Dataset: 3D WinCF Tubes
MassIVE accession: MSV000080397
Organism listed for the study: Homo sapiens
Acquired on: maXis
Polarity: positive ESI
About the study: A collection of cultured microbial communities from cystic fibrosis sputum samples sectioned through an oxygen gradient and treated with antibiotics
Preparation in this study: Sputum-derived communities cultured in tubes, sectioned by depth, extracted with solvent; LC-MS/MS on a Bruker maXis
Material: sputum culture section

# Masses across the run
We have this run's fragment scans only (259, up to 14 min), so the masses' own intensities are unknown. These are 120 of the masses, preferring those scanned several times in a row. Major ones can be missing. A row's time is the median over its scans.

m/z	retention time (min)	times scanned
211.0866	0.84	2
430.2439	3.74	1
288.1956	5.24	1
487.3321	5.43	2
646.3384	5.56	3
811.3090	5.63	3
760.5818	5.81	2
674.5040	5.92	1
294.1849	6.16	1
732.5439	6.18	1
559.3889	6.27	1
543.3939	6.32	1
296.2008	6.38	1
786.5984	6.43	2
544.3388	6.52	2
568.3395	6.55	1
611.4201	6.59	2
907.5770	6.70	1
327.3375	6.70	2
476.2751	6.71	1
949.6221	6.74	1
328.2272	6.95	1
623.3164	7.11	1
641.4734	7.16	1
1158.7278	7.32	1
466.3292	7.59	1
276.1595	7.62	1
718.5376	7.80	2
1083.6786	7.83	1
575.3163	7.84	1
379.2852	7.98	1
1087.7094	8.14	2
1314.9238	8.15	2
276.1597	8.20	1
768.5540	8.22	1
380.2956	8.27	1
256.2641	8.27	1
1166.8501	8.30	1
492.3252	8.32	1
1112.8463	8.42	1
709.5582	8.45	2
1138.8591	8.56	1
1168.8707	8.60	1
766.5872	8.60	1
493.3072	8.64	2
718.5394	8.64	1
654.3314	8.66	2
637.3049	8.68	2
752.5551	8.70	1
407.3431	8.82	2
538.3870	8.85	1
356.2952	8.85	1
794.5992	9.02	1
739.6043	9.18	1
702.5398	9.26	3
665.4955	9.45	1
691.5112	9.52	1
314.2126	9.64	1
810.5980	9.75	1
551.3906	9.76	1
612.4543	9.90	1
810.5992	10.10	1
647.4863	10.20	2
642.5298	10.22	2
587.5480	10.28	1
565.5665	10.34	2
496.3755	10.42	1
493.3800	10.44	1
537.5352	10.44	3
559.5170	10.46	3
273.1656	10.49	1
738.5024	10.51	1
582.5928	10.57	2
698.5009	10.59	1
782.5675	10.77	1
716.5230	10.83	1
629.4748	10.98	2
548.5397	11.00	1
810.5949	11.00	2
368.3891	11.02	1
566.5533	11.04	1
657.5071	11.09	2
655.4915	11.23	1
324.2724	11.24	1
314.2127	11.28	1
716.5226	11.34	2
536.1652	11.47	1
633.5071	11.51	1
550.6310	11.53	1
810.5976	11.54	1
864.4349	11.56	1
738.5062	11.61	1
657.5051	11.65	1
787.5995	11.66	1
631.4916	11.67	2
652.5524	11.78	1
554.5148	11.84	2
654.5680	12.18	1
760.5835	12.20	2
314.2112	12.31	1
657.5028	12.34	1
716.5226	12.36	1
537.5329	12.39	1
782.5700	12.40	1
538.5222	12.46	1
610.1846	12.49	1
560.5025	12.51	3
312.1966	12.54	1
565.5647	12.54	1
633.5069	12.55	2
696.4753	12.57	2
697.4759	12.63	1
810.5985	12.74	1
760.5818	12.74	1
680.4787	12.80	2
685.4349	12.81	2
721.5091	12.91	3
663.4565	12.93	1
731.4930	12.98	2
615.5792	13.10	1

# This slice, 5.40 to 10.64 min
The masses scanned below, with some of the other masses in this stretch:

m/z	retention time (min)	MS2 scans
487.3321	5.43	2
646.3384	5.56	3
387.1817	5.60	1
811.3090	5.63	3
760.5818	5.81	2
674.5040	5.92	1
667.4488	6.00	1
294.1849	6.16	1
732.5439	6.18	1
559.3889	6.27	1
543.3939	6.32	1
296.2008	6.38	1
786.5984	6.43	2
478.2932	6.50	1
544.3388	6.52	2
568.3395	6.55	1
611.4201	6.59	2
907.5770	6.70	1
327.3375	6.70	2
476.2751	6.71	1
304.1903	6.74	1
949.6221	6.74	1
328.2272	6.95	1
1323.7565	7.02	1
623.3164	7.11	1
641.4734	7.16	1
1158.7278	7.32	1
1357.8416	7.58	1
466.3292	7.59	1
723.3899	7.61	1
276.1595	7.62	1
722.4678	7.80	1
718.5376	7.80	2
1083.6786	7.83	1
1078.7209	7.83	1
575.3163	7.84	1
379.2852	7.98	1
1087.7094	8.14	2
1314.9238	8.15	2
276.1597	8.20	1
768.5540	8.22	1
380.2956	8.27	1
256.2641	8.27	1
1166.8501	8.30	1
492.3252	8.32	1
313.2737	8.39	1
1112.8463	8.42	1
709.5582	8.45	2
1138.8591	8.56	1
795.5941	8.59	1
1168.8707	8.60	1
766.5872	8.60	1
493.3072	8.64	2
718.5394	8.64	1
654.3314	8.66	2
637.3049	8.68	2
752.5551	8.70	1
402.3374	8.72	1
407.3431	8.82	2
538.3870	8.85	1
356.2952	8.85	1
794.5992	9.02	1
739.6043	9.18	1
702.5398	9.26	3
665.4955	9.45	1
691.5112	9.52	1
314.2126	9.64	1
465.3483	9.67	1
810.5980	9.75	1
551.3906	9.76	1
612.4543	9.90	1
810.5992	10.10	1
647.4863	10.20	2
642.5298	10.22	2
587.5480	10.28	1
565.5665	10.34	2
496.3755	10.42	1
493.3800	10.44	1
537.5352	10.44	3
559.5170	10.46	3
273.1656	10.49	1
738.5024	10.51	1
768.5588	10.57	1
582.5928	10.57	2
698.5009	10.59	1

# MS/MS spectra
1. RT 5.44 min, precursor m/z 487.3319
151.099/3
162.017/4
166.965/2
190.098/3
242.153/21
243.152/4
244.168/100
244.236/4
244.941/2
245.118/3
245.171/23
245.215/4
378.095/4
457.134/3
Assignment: Composition C32H43N2O2+; not identified further. A better scan would help confirm this.

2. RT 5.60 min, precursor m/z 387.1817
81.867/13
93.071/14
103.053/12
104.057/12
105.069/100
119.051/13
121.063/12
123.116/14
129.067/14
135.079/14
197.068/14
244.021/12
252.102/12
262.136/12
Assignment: Likely formula C22H26O6 ([M+H]+, ion C22H27O6+).
Ranked candidates for C22H26O6 [M+H]+:
  Cc1ccc(C2OC3COC(c4ccc(C)cc4)OC3C(C(O)CO)O2)cc1, p=48%
  Cc1cccc(C2OC3COC(c4cccc(C)c4)OC3C(C(O)CO)O2)c1, p=5%
  Cc1ccc(C2OC3COC(c4ccccc4C)OC3C(C(O)CO)O2)cc1, p=5%
  not listed, p=42%

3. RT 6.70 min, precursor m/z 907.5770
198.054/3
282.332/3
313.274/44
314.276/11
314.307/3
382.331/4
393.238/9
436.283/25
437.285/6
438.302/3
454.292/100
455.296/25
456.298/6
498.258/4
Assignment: Composition C42H89N2O14P2+; not identified further.

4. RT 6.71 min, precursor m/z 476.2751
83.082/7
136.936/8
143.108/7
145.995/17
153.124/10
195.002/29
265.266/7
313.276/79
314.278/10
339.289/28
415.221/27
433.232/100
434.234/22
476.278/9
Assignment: A weak lead: LPE 16:0, C21H44NO7P, [M+Na]+.

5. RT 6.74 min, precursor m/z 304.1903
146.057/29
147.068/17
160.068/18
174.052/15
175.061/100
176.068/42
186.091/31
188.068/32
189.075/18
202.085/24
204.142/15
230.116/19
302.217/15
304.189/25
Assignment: Composition C18H26NO3+; not identified further.

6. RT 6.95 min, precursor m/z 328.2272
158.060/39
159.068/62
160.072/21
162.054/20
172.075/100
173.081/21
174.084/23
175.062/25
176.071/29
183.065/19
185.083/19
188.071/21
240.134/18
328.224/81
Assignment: Peaks explained: 176.071 C10H10NO2+, 172.075 C11H10NO+, 158.060 C10H8NO+. Composition C21H30NO2+; not identified further.

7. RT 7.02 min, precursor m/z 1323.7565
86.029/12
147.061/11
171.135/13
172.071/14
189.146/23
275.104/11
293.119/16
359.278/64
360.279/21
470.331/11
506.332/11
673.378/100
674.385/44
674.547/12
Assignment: Best ion formula, uncertain: C64H116NaO26+. This ion alone may not settle the call. Much of the strong signal is not assigned to this ion.

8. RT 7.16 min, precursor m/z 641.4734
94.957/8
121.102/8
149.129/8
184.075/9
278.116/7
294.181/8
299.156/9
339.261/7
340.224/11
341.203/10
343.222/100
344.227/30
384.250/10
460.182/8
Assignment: Best ion formula, uncertain: C38H66NaO6+.

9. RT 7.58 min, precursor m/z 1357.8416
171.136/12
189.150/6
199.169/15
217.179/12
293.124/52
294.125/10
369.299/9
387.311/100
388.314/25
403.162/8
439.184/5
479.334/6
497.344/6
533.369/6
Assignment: Assigned ions: 387.311 C22H43O5+, 369.299 C22H41O4+, 293.124 C12H21O8+, 217.179 C12H25O3+, 199.169 C12H23O2+, 171.136 C10H19O2+. Best ion formula, uncertain: C68H125O26+.
Ranked candidates for C34H62O13 [2M+H]+:
  CCCCCCCCCC(CC(=O)OC(CCCCCCC)CC(=O)O)OC1OC(C)C(O)C(O)C1OC1OC(C)C(O)C(O)C1O, p=10%
  CCCCCCCCCC(CC(=O)O)OC(=O)CC(CCCCCCC)OC1OC(C)C(O)C(O)C1OC1OC(C)C(O)C(O)C1O, p=7%
  not listed, p=83%

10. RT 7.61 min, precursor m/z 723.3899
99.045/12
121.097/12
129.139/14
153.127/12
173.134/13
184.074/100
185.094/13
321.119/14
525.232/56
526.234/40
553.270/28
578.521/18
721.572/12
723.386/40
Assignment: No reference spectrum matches. No confident formula. Fragments with one fitting formula: 129.139 C7H17N2+, 99.045 C5H7O2+.

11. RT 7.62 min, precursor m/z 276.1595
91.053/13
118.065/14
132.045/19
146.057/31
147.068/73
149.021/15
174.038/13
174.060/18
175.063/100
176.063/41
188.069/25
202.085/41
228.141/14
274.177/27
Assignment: Likely formula C16H21NO3 ([M+H]+, ion C16H22NO3+).

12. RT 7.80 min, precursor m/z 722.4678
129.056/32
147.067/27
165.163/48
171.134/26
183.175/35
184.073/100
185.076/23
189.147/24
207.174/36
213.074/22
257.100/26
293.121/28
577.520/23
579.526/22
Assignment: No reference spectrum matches. No confident formula. Fragments with one fitting formula: 165.163 C12H21+.

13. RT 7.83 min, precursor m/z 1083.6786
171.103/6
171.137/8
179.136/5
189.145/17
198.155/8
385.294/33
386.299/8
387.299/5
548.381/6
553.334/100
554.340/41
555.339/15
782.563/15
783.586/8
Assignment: Best ion formula, uncertain: C56H100NaO18+. This ion alone may not settle the call. Much of the strong signal is not assigned to this ion.

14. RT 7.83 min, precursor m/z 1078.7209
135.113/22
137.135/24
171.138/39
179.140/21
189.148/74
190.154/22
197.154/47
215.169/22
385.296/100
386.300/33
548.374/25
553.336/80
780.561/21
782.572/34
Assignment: Likely formula C28H50O9 ([2M+NH4]+, ion C56H104NO18+). Class: Fatty Acyls. This ion alone may not settle the call.

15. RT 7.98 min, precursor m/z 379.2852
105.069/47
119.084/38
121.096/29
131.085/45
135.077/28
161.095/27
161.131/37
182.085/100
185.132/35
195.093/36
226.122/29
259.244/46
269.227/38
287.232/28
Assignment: Best ion formula, uncertain: C23H39O4+.

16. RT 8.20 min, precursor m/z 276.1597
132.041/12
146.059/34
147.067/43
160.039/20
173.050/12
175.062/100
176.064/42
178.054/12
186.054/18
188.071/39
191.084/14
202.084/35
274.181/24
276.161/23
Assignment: Fragments: 202.084 C12H12NO2+, 188.071 C11H10NO2+, 160.039 C9H6NO2+, 146.059 C9H8NO+. Likely formula C16H21NO3 ([M+H]+, ion C16H22NO3+).

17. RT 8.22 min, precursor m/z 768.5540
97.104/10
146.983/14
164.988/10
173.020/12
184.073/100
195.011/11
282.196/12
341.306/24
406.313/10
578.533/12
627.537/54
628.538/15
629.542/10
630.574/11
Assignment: Composition C43H79NO8P+; not identified further. Class: Glycerophospholipids.

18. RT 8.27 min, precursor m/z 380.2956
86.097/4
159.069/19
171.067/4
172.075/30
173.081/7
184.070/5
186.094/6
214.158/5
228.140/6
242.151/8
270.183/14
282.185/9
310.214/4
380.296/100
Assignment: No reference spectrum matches. Tentative formulas, best first: C26H38NO+ 0.70. Top candidate: [M+H]+ of C26H37NO. If C26H38NO+: fragment formulas: 270.183 C18H24NO+, 172.075 C11H10NO+.

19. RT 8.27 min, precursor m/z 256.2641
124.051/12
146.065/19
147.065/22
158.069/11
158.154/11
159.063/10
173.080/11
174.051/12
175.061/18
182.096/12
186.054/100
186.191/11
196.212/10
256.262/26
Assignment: Best ion formula, uncertain: C16H34NO+. The call may need more than this one scan. Much of the strong signal is not assigned to this ion.

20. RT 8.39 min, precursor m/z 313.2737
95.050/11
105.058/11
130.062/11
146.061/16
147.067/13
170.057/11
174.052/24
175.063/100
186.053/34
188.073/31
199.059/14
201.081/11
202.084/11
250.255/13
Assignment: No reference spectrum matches. No confident formula. Fragments with one fitting formula: 95.050 C6H7O+.

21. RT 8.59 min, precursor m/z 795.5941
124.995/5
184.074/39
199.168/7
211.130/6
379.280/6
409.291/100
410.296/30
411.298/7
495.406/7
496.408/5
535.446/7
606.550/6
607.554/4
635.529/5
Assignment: Best ion formula, uncertain: C45H84N2O7P+. A better scan would help confirm this.

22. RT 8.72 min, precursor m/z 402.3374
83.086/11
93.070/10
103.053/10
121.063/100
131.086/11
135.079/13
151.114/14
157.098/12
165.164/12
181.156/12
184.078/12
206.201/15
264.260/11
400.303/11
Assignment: Composition C26H44NO2+; not identified further. Much of the strong signal is not assigned to this ion.

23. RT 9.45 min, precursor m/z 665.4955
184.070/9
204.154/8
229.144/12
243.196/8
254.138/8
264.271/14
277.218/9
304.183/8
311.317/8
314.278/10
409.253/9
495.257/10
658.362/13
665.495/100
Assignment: Best ion formula, uncertain: C35H71NO8P+. The selected precursor is its M+1 isotope peak.

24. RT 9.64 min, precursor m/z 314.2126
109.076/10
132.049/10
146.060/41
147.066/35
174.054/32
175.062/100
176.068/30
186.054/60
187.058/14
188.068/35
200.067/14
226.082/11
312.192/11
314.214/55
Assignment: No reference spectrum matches. Tentative formulas, best first: C20H28NO2+ 0.71. Top candidate: [M+H]+ of C20H27NO2. If C20H28NO2+: peaks explained: 188.068 C11H10NO2+, 186.054 C11H8NO2+, 146.060 C9H8NO+.

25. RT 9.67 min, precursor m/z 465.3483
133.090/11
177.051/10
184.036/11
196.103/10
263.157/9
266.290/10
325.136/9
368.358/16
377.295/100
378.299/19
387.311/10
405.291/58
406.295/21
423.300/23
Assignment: Assigned ions: 423.300 C27H39N2O2+, 405.291 C27H37N2O+, 377.295 C26H37N2+. Best ion formula, uncertain: C30H45N2O2+.

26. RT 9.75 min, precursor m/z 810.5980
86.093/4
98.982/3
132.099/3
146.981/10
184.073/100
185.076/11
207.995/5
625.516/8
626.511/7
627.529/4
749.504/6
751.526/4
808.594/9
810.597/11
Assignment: A weak lead: PC 38:4, C46H84NO8P, [M+H]+. A better scan would help confirm this.

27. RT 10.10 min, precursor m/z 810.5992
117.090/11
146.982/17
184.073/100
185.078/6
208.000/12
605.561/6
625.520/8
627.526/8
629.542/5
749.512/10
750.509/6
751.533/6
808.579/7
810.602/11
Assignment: Fragments: 625.520 C41H69O4+, 208.000 C5H7NO6P+, 117.090 C6H13O2+. Likely the lipid PC 38:4 (C46H84NO8P, [M+H]+).

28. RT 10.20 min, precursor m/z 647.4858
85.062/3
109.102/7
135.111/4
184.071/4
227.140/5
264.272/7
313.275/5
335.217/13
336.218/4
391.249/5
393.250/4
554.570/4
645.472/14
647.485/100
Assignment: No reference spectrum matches. No confident formula. Fragments with one fitting formula: 135.111 C5H15N2O2+, 109.102 C8H13+.

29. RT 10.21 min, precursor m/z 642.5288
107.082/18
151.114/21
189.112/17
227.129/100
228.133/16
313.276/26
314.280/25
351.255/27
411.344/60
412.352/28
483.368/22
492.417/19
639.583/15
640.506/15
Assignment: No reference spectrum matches. No confident formula.

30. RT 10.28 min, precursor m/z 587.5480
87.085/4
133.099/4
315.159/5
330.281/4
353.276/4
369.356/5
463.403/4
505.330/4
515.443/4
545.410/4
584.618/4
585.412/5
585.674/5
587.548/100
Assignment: Composition C36H72N2NaO2+; not identified further. This ion alone may not settle the call.

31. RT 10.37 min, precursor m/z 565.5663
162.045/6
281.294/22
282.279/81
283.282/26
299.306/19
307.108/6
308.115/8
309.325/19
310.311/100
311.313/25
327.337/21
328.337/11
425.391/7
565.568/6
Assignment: Fragments: 327.337 C20H43N2O+, 310.311 C20H40NO+, 309.325 C20H41N2+, 299.306 C18H39N2O+, 282.279 C18H36NO+, 281.294 C18H37N2+. Likely N-[2-(hexadecanoylamino)ethyl]octadecanamide, CCCCCCCCCCCCCCCCCC(=O)NCCNC(=O)CCCCCCCCCCCCCCC or a close isomer (C36H72N2O2, [M+H]+). Class: Fatty Acyls.

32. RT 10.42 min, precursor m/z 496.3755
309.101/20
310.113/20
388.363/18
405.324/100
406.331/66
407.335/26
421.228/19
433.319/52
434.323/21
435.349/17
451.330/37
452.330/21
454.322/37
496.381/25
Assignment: Composition C30H51NNaO3+; not identified further. This ion alone may not settle the call. Much of the strong signal is not assigned to this ion.

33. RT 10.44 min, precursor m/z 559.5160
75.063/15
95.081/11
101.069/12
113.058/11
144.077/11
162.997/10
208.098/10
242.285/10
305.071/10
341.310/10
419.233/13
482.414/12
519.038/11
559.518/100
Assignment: Best ion formula, uncertain: C34H68N2NaO2+. This ion alone may not settle the call.

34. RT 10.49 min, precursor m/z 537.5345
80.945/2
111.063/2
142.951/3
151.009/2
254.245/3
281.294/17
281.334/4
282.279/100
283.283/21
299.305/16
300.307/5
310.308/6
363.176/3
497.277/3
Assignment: Likely formula C34H68N2O2 ([M+H]+, ion C34H69N2O2+). A better scan would help confirm this.
Ranked candidates for C34H68N2O2 [M+H]+:
  N-[2-(hexadecanoylamino)ethyl]hexadecanamide, CCCCCCCCCCCCCCCC(=O)NCCNC(=O)CCCCCCCCCCCCCCC, p=24%
  2-hexyl-N-[2-(2-hexyldecanoylamino)ethyl]decanamide, CCCCCCCCC(CCCCCC)C(=O)NCCNC(=O)C(CCCCCC)CCCCCCCC, p=3%
  not listed, p=73%

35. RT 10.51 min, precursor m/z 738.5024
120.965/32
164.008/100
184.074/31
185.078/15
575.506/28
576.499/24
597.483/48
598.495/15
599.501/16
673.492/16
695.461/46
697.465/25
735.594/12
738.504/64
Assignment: Best ion formula, uncertain: C39H74NNaO8P+. Class: Glycerophospholipids.

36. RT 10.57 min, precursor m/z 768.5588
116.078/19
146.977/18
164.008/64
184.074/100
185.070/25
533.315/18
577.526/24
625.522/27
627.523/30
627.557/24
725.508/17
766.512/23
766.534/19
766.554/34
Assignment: Likely formula C43H78NO8P ([M+H]+, ion C43H79NO8P+). A better scan would help confirm this.

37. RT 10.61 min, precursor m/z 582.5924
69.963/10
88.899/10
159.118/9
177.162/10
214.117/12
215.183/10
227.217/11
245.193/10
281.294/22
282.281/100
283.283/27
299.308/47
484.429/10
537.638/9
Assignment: Composition C36H76N3O2+; not identified further. This ion alone may not settle the call.

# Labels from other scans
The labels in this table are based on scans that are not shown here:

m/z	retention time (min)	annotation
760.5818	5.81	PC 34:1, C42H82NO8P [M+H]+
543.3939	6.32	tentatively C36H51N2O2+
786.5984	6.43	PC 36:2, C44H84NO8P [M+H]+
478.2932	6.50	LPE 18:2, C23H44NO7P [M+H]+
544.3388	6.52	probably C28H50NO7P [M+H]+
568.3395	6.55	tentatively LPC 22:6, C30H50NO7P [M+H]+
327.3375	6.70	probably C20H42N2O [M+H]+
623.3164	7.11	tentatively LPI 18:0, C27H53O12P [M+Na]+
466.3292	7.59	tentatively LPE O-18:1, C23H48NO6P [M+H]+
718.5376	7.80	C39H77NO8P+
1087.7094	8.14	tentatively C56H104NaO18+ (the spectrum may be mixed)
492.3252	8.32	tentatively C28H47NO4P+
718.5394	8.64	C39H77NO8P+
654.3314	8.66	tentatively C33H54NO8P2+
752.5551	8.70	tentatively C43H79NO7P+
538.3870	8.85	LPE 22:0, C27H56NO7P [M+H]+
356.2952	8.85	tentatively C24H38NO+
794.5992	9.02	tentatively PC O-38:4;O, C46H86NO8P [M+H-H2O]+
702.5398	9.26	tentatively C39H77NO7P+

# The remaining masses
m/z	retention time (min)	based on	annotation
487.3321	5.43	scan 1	probably C32H43N2O2+
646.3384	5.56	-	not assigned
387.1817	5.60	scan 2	probably C22H26O6 [M+H]+
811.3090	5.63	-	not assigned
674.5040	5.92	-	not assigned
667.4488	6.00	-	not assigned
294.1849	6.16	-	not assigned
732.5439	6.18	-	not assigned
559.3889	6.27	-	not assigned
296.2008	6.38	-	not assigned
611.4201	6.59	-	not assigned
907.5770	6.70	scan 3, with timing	probably [2M+H]+ of the molecule that gives 476.2751 (tentatively LPE 16:0)
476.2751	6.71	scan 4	tentatively LPE 16:0, C21H44NO7P [M+Na]+
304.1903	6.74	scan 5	probably C18H26NO3+
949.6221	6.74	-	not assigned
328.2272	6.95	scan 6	C21H30NO2+
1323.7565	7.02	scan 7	tentatively C64H116NaO26+ (the spectrum may be mixed)
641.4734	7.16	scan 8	tentatively C38H66NaO6+
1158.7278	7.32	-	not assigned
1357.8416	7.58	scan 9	tentatively C68H125O26+
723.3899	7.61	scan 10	not assigned
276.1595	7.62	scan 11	probably C16H21NO3 [M+H]+
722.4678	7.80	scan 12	not assigned
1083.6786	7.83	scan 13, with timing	probably [2M+Na]+ of the molecule that gives 1078.7209 (C28H50O9)
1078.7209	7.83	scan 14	probably C28H50O9 [2M+NH4]+
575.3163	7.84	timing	probably [M+2Na-H]+ of the molecule that gives 1078.7209 (C28H50O9)
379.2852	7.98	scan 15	tentatively C23H39O4+
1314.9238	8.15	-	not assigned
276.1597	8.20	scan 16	probably C16H21NO3 [M+H]+
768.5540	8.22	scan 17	C43H79NO8P+
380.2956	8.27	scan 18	not assigned
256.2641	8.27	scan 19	tentatively C16H34NO+ (the spectrum may be mixed)
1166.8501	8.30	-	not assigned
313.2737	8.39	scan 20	not assigned
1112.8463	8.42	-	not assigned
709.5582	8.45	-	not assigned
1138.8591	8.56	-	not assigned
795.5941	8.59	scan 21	tentatively C45H84N2O7P+
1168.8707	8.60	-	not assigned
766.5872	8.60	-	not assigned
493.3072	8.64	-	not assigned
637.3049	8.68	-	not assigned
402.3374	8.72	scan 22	probably C26H44NO2+ (the spectrum may be mixed)
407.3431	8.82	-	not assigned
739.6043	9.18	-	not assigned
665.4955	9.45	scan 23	perhaps an isotope peak of C35H71NO8P+
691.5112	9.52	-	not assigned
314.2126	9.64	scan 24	not assigned
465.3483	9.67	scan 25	tentatively C30H45N2O2+
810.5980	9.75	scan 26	tentatively PC 38:4, C46H84NO8P [M+H]+
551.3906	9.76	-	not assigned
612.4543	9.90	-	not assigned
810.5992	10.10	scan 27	likely PC 38:4, C46H84NO8P [M+H]+
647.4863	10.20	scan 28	not assigned
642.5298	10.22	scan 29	not assigned
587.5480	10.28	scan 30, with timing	probably [M+Na]+ of the molecule that gives 565.5665 (likely N-[2-(hexadecanoylamino)ethyl]octadecanamide or an isomer), usually a lab contaminant
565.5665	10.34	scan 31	likely N-[2-(hexadecanoylamino)ethyl]octadecanamide or an isomer, C36H72N2O2 [M+H]+, usually a lab contaminant
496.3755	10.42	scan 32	probably C30H51NNaO3+ (the spectrum may be mixed)
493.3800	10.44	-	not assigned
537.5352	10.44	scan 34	probably C34H68N2O2 [M+H]+
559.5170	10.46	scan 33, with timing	probably [M+Na]+ of the molecule that gives 537.5352 (C34H68N2O2)
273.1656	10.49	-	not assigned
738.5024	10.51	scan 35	tentatively C39H74NNaO8P+
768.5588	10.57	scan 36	probably C43H78NO8P [M+H]+
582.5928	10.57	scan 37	probably C36H76N3O2+
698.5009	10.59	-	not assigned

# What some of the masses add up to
- At 6.71 min, 2 masses probably come from one molecule, tentatively LPE 16:0 (C21H44NO7P): 476.2751 [M+Na]+ and 907.5770 [2M+H]+.
- At 7.83 min, 3 masses probably come from one molecule, C28H50O9: 1078.7209 [2M+NH4]+, 575.3163 [M+2Na-H]+ and 1083.6786 [2M+Na]+.
- At 10.34 min, 2 masses probably come from one molecule, likely N-[2-(hexadecanoylamino)ethyl]octadecanamide or an isomer (C36H72N2O2), usually a lab contaminant: 565.5665 [M+H]+ and 587.5480 [M+Na]+.
- At 10.44 min, 2 masses probably come from one molecule, C34H68N2O2: 537.5352 [M+H]+ and 559.5170 [M+Na]+.